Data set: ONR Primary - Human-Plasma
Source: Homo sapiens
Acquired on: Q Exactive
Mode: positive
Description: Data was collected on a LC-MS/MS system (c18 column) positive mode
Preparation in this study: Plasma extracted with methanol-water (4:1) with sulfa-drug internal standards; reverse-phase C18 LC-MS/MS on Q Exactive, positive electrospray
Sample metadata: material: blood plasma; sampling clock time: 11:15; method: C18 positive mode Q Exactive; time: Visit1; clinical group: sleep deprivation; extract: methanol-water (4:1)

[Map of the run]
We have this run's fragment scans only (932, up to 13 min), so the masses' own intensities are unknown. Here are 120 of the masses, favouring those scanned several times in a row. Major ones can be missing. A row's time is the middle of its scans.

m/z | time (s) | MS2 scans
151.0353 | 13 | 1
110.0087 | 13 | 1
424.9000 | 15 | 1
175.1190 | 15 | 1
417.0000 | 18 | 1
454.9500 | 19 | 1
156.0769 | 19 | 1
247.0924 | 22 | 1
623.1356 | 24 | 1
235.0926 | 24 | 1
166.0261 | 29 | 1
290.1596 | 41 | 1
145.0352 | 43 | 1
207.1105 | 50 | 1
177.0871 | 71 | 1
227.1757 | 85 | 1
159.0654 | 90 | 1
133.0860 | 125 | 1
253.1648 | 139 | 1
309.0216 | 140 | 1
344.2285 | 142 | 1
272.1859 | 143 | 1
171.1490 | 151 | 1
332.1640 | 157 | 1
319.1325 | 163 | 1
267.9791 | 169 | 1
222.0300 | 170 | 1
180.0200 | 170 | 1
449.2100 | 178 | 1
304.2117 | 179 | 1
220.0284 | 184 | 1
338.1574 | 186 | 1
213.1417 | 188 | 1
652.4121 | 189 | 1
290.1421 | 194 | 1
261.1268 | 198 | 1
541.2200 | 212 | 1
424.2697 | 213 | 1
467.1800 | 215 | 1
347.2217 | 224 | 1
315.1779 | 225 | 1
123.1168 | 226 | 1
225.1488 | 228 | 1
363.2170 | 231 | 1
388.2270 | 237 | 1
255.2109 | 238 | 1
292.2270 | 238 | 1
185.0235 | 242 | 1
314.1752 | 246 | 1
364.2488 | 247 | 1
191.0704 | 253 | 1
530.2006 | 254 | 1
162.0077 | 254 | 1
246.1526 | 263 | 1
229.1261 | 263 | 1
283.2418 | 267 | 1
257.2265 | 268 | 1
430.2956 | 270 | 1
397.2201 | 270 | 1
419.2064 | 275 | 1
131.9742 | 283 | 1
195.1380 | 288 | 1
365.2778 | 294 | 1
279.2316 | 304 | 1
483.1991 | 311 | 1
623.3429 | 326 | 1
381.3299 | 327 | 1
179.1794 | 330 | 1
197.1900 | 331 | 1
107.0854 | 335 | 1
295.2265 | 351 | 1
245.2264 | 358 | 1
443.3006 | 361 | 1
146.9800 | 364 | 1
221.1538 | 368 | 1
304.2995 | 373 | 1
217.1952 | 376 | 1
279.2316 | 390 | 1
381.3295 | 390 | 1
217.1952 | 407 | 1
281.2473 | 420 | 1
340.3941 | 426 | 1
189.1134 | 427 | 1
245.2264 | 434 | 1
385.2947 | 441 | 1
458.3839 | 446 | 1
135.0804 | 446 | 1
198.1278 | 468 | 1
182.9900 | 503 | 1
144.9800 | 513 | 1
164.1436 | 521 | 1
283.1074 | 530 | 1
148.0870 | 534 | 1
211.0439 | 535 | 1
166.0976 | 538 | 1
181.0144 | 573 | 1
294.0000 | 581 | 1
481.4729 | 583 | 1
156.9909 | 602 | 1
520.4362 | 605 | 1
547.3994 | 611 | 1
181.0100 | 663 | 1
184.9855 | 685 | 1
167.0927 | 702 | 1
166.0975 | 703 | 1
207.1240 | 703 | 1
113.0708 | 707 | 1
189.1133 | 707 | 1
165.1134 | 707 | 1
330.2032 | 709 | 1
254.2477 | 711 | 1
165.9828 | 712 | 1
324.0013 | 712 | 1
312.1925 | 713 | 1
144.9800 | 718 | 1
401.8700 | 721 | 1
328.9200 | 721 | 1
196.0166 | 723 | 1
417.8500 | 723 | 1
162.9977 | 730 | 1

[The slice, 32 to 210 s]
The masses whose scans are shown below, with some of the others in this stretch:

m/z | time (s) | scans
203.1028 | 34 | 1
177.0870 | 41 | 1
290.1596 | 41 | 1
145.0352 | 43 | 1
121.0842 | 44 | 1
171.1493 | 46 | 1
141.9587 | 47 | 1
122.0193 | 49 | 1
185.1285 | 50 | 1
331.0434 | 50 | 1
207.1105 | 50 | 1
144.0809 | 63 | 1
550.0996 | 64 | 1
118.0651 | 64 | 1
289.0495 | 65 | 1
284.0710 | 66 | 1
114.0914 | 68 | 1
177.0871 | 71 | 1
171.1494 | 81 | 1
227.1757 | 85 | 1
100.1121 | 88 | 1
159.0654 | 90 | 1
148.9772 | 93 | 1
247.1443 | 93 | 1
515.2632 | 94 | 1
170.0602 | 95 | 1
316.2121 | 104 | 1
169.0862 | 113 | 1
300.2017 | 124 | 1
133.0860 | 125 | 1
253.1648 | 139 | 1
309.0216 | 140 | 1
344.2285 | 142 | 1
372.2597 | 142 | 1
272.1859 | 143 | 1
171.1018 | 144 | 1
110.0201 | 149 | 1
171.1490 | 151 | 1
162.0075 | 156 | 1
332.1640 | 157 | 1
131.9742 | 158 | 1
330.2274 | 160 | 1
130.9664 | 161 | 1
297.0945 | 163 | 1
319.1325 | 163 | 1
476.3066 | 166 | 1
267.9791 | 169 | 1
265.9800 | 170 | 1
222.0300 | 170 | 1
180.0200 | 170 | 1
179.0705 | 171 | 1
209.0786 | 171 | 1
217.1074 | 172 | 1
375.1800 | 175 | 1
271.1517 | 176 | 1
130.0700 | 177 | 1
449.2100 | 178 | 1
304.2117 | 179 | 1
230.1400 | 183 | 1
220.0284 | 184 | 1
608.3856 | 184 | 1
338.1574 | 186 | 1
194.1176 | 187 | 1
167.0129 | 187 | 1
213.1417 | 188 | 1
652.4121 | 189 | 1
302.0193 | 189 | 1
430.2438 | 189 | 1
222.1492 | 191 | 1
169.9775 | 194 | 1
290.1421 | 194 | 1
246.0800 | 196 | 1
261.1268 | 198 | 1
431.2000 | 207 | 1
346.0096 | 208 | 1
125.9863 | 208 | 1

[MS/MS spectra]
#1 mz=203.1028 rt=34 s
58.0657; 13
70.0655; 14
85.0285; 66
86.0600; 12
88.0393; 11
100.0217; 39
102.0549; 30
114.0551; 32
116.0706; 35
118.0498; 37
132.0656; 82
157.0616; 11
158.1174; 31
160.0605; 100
Composition C8H15N2O4+; not identified further. Confidence 0.98.
Peaks: m/z 160.0605 C6H10NO4+ (loss of C2H5N); m/z 157.0616 C6H9N2O3+ (loss of C2H6O); m/z 132.0656 C5H10NO3+ (loss of C3H5NO); m/z 118.0498 C4H8NO3+ (loss of C4H7NO); m/z 116.0706 C5H10NO2+ (loss of C3H5NO2); m/z 114.0551 C5H8NO2+ (loss of C3H7NO2); m/z 102.0549 C4H8NO2+; m/z 88.0393 C3H6NO2+; m/z 86.0600 C4H8NO+; m/z 85.0285 C4H5O2+; m/z 70.0655 C4H8N+; m/z 58.0657 C3H8N+

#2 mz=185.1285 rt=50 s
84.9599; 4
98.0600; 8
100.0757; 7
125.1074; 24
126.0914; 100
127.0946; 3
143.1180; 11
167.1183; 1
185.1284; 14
Composition C9H17N2O2+; not identified further. Confidence 1.00.
Peaks: m/z 185.1284 precursor; m/z 143.1180 C7H15N2O+ (loss of C2H2O); m/z 126.0914 C7H12NO+ (loss of C2H5NO); m/z 125.1074 C7H13N2+ (loss of C2H4O2); m/z 100.0757 C5H10NO+ (loss of C4H7NO); m/z 98.0600 C5H8NO+ (loss of C4H9NO)

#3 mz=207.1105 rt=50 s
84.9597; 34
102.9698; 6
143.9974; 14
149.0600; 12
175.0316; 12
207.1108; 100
Composition C9H16N2NaO2+; not identified further. Another ion of the same compound would help confirm this.

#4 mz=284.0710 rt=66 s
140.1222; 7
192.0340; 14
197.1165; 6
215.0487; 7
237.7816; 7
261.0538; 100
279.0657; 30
Likely metal adduct ion. Confidence 0.72.

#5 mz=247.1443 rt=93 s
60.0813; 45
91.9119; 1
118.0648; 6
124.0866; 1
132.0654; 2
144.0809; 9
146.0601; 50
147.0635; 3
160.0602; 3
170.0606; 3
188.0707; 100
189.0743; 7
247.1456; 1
Putatively Hypaphorine (C14H18N2O2, [M+H]+): C[N+](C)(C)C(Cc1c[nH]c2ccccc12)C(=O)[O-]. Class: Carboxylic acids and derivatives.
Peaks: m/z 247.1456 precursor; m/z 188.0707 C11H10NO2+ (loss of C3H9N); m/z 170.0606 C11H8NO+; m/z 146.0601 C9H8NO+; m/z 144.0809 C10H10N+; m/z 118.0648 C8H8N+ (*c1c[nH]c2ccccc12); m/z 60.0813 C3H10N+ protonated trimethylamine

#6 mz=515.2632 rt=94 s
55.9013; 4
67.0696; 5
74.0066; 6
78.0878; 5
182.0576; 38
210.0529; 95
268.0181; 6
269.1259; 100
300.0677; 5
Comes out with scan 5, and together they fit one molecule, C14H18N2O2, as [M+H]+ there and [2M+Na]+ here. So this ion is probably C28H36N4NaO4+.
Peaks: m/z 269.1259 C14H18N2NaO2+; m/z 210.0529 C11H9NNaO2+; m/z 182.0576 C10H9NNaO+

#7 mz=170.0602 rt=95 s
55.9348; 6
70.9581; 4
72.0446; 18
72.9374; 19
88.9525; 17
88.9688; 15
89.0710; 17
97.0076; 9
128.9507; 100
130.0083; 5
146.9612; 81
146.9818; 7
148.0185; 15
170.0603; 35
Composition C11H8NO+; not identified further. Some main peaks are unassigned, so the spectrum may be mixed.

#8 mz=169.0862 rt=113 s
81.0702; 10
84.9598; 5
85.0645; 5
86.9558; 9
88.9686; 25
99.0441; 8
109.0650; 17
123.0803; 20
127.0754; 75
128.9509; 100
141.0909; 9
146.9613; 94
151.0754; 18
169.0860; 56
Composition C9H13O3+; not identified further. Some main peaks are unassigned, so the spectrum may be mixed.

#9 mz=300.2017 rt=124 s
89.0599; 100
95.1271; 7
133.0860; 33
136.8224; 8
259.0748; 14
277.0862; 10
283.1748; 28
C12H26O7, seen as [M+NH4]+; assigned to Hexaethylene glycol, OCCOCCOCCOCCOCCOCCO. Confidence 0.91. Likely class: Organooxygen compounds.
Peaks: m/z 283.1748 C12H27O7+ (loss of NH3); m/z 133.0860 C6H13O3+ (*CCOCCOCCO); m/z 89.0599 C4H9O2+ (*CCOCCO)
Ranked candidates for C12H26O7 [M+NH4]+: Hexaethylene glycol, OCCOCCOCCOCCOCCOCCO (0.91); something else (0.09)

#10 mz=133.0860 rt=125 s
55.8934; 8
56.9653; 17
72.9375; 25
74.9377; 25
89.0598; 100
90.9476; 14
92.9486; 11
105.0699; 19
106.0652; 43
Tentatively Paraldehyde, CC1OC(C)OC(C)O1 (C6H12O3, [M+H]+).

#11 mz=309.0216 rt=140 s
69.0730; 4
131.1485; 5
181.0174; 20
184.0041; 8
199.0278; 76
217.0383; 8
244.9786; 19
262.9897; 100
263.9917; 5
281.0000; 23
Probably not a sample metabolite as such: calcium adduct ion, CaC11H13N2O4S+. Confidence 0.67.

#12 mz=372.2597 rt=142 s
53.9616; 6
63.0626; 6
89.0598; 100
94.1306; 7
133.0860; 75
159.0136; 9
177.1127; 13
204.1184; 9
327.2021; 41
Likely formula C16H34O8 ([M+NH4]+, ion C16H38NO8+). Confidence 0.93. Likely class: Organooxygen compounds.
Peaks: m/z 327.2021 C14H31O8+ (loss of C2H7N); m/z 177.1127 C8H17O4+; m/z 133.0860 C6H13O3+; m/z 89.0598 C4H9O2+
Ranked candidates for C16H34O8 [M+NH4]+: CCOCCOCCOCCOCCOCCOCCOCCO (0.20); something else (0.80)

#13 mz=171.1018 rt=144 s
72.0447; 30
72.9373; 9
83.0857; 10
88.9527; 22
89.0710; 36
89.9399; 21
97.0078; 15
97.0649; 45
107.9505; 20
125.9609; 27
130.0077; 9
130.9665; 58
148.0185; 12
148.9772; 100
Composition C9H15O3+; not identified further. Some main peaks are unassigned, so the spectrum may be mixed.

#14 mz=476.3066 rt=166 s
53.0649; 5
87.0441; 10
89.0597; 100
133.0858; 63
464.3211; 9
C20H42O11, seen as [M+NH4]+; assigned to decaethylene glycol, OCCOCCOCCOCCOCCOCCOCCOCCOCCOCCO. Confidence 0.91. Likely class: Organooxygen compounds.
Peaks: m/z 133.0858 C6H13O3+ (*CCOCCOCCO); m/z 89.0597 C4H9O2+ (*CCOCCO); m/z 87.0441 C4H7O2+
Ranked candidates for C20H42O11 [M+NH4]+: decaethylene glycol, OCCOCCOCCOCCOCCOCCOCCOCCOCCOCCO (0.91); COC(COCCOCCOCCOCCOCCOCCOCCOCCO)OC (0.06); something else (0.03)

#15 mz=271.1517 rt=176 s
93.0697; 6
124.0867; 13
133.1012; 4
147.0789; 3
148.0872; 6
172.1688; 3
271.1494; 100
Candidate ion formulas, none certain: C10H19N6O3+ 0.11. Fragments with one fitting formula: 148.0872 C8H10N3+, 133.1012 C10H13+, 124.0867 C6H10N3+, 93.0697 C7H9+.

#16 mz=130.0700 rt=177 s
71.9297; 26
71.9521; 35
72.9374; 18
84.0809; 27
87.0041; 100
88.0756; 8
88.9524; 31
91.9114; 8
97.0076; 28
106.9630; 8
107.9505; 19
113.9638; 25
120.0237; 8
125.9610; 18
Fragments with one fitting formula: 84.0809 C5H10N+.

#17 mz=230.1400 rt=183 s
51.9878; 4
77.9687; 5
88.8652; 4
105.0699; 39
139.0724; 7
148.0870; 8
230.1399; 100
Best ion formula, uncertain: C12H16N5+. Confidence 0.67.
Peaks: m/z 230.1399 precursor; m/z 148.0870 C8H10N3+ (loss of C4H6N2); m/z 105.0699 C8H9+

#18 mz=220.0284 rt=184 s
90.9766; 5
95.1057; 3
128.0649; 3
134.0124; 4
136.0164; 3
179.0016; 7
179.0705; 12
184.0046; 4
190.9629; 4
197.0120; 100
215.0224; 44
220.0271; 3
Likely metal adduct ion. Confidence 0.87.

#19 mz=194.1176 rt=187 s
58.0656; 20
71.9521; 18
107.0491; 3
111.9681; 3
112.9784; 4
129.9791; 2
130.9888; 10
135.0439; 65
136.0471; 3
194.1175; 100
Likely formula C11H16NO2 ([M]+, ion C11H16NO2+). Confidence 0.81.
Peaks: m/z 194.1175 precursor; m/z 135.0439 C8H7O2+ (loss of C3H9N); m/z 107.0491 C7H7O+ (loss of C4H9NO); m/z 58.0656 C3H8N+
Ranked candidates for C11H16NO2 [M]+: (4-carboxyphenyl)methyl-trimethylazanium, C[N+](C)(C)Cc1ccc(C(=O)O)cc1 (0.48); (3-carboxyphenyl)methyl-trimethylazanium, C[N+](C)(C)Cc1cccc(C(=O)O)c1 (0.03); something else (0.49)

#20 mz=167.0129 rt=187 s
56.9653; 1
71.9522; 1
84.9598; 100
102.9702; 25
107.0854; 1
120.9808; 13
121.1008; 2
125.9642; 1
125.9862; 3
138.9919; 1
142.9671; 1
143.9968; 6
Likely inorganic or metal-containing ion. Confidence 0.80.

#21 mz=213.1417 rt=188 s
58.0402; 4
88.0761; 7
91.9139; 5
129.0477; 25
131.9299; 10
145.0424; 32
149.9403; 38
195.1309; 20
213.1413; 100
Precursor loses H2O to 195.1309.

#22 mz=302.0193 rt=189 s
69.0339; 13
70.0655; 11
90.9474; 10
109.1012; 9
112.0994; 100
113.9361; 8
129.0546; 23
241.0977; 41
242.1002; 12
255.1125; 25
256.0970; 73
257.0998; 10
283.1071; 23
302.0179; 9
Fragments with one fitting formula: 70.0655 C4H8N+, 69.0339 C4H5O+.

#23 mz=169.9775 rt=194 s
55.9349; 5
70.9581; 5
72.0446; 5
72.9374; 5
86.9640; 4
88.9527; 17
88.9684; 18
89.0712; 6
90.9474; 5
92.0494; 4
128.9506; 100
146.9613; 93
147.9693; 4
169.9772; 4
Likely inorganic or metal-containing ion. Confidence 0.80.

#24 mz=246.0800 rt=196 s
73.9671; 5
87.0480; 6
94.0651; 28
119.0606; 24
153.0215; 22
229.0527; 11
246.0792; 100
Best ion formula, uncertain: C13H13ClN3+. This scan alone may not settle the call. Confidence 0.57.
Peaks: m/z 246.0792 precursor; m/z 229.0527 C13H10ClN2+ (loss of NH3); m/z 153.0215 C7H6ClN2+ (loss of C6H7N); m/z 119.0606 C7H7N2+; m/z 94.0651 C6H8N+

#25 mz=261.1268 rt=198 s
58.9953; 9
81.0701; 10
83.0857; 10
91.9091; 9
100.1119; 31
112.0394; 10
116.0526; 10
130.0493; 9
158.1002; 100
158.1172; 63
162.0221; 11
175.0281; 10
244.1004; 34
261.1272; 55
Tentatively 2-[(2-pentyl-1,3-thiazolidine-4-carbonyl)amino]acetic acid, CCCCCC1NC(C(=O)NCC(=O)O)CS1 or a related isomer (C11H20N2O3S, [M+H]+). Confidence 0.63. Likely class: Carboxylic acids and derivatives.
Peaks: m/z 261.1272 precursor; m/z 244.1004 C11H18NO3S+ (loss of NH3); m/z 162.0221 C5H8NO3S+ (loss of C6H13N); m/z 158.1172 C8H16NO2+; m/z 158.1002 C8H16NS+; m/z 130.0493 C5H8NO3+; m/z 116.0526 C5H10NS+; m/z 112.0394 C5H6NO2+; m/z 100.1119 C6H14N+; m/z 83.0857 C6H11+; m/z 81.0701 C6H9+; m/z 58.9953 C2H3S+

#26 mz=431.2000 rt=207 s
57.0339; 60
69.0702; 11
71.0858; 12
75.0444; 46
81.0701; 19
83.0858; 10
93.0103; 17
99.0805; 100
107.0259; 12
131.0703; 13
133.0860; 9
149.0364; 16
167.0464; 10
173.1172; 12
Fragments with one fitting formula: 173.1172 C9H17O3+, 133.0860 C6H13O3+, 131.0703 C6H11O3+, 99.0805 C6H11O+, 83.0858 C6H11+, 81.0701 C6H9+, 75.0444 C3H7O2+, 71.0858 C5H11+, 69.0702 C5H9+, 57.0339 C3H5O+.

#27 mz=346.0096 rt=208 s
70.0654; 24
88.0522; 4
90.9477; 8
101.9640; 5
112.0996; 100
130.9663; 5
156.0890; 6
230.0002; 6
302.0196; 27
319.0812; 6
Precursor loses CO2 to 302.0196. Fragments with one fitting formula: 70.0654 C4H8N+.

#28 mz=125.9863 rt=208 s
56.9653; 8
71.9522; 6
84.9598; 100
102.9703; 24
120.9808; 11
Probably not a sample metabolite as such: calcium adduct ion, CaC3H4NO2+. Confidence 0.65.

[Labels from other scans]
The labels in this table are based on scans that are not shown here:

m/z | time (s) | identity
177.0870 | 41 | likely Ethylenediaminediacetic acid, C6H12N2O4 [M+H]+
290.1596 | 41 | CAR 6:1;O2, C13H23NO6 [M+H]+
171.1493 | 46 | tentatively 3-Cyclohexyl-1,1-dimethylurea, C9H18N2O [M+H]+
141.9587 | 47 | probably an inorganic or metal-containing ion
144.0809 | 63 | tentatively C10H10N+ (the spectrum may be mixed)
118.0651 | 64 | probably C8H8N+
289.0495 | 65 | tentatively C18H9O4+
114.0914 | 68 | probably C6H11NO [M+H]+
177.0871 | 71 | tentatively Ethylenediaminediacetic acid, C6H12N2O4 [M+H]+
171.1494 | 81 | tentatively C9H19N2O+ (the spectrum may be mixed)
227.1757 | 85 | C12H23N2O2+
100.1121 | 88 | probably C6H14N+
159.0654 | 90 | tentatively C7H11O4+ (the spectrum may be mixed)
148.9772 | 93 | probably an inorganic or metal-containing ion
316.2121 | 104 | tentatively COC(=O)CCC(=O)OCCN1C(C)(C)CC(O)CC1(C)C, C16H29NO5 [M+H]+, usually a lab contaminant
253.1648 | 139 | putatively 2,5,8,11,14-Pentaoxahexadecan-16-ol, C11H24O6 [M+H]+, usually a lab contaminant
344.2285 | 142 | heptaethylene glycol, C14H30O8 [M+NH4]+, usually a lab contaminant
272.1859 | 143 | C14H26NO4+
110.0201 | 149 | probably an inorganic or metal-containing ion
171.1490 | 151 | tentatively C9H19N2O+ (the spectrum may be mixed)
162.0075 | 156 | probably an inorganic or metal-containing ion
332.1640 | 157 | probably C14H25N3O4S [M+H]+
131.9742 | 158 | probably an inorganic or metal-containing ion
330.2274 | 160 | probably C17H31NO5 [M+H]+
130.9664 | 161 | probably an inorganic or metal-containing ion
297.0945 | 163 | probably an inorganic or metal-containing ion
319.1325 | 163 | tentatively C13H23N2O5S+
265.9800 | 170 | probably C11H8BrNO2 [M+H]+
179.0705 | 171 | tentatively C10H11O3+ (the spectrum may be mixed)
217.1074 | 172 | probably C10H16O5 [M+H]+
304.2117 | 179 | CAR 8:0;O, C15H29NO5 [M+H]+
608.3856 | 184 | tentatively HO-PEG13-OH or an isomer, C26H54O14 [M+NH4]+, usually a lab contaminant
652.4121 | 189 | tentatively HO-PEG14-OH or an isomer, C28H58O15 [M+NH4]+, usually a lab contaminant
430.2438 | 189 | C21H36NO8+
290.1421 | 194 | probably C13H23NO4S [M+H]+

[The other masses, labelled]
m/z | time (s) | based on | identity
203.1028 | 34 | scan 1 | C8H15N2O4+
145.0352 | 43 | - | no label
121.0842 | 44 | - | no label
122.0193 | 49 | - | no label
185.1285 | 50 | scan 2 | C9H17N2O2+
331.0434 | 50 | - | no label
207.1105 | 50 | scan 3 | probably C9H16N2NaO2+
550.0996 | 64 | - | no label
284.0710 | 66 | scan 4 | probably a metal adduct ion
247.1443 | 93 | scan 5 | putatively Hypaphorine, C14H18N2O2 [M+H]+
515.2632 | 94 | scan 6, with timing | probably [2M+Na]+ of the molecule that gives 247.1443 (putatively Hypaphorine)
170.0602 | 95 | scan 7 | probably C11H8NO+ (the spectrum may be mixed)
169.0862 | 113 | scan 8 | probably C9H13O3+ (the spectrum may be mixed)
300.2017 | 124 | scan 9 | Hexaethylene glycol, C12H26O7 [M+NH4]+, usually a lab contaminant
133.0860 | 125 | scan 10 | tentatively Paraldehyde, C6H12O3 [M+H]+
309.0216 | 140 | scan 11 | probably a calcium adduct ion
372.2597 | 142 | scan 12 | probably C16H34O8 [M+NH4]+
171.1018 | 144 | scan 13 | probably C9H15O3+ (the spectrum may be mixed)
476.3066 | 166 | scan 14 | decaethylene glycol, C20H42O11 [M+NH4]+, usually a lab contaminant
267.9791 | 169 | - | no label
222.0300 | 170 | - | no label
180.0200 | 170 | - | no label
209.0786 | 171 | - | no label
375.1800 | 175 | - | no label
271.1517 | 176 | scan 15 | no label
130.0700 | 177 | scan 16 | no label
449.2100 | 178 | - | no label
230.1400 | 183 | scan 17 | tentatively C12H16N5+
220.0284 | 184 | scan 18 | probably a metal adduct ion
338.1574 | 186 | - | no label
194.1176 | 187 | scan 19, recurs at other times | probably C11H16NO2 [M]+ (perhaps background, or a peak's tail)
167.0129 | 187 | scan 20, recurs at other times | probably an inorganic or metal-containing ion (perhaps background, or a peak's tail)
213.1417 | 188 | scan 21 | no label
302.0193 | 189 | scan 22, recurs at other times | no label (perhaps background, or a peak's tail)
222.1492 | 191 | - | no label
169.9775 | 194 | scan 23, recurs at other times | probably an inorganic or metal-containing ion (perhaps background, or a peak's tail)
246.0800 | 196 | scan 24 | tentatively C13H13ClN3+
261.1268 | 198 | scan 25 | tentatively 2-[(2-pentyl-1,3-thiazolidine-4-carbonyl)amino]acetic acid or an isomer, C11H20N2O3S [M+H]+
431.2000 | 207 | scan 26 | no label
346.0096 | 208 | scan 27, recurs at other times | no label (perhaps background, or a peak's tail)
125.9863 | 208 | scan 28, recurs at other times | probably a calcium adduct ion (perhaps background, or a peak's tail)

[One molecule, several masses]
- At 93 s, 2 masses probably come from one molecule, putatively Hypaphorine (C14H18N2O2): 247.1443 [M+H]+ and 515.2632 [2M+Na]+.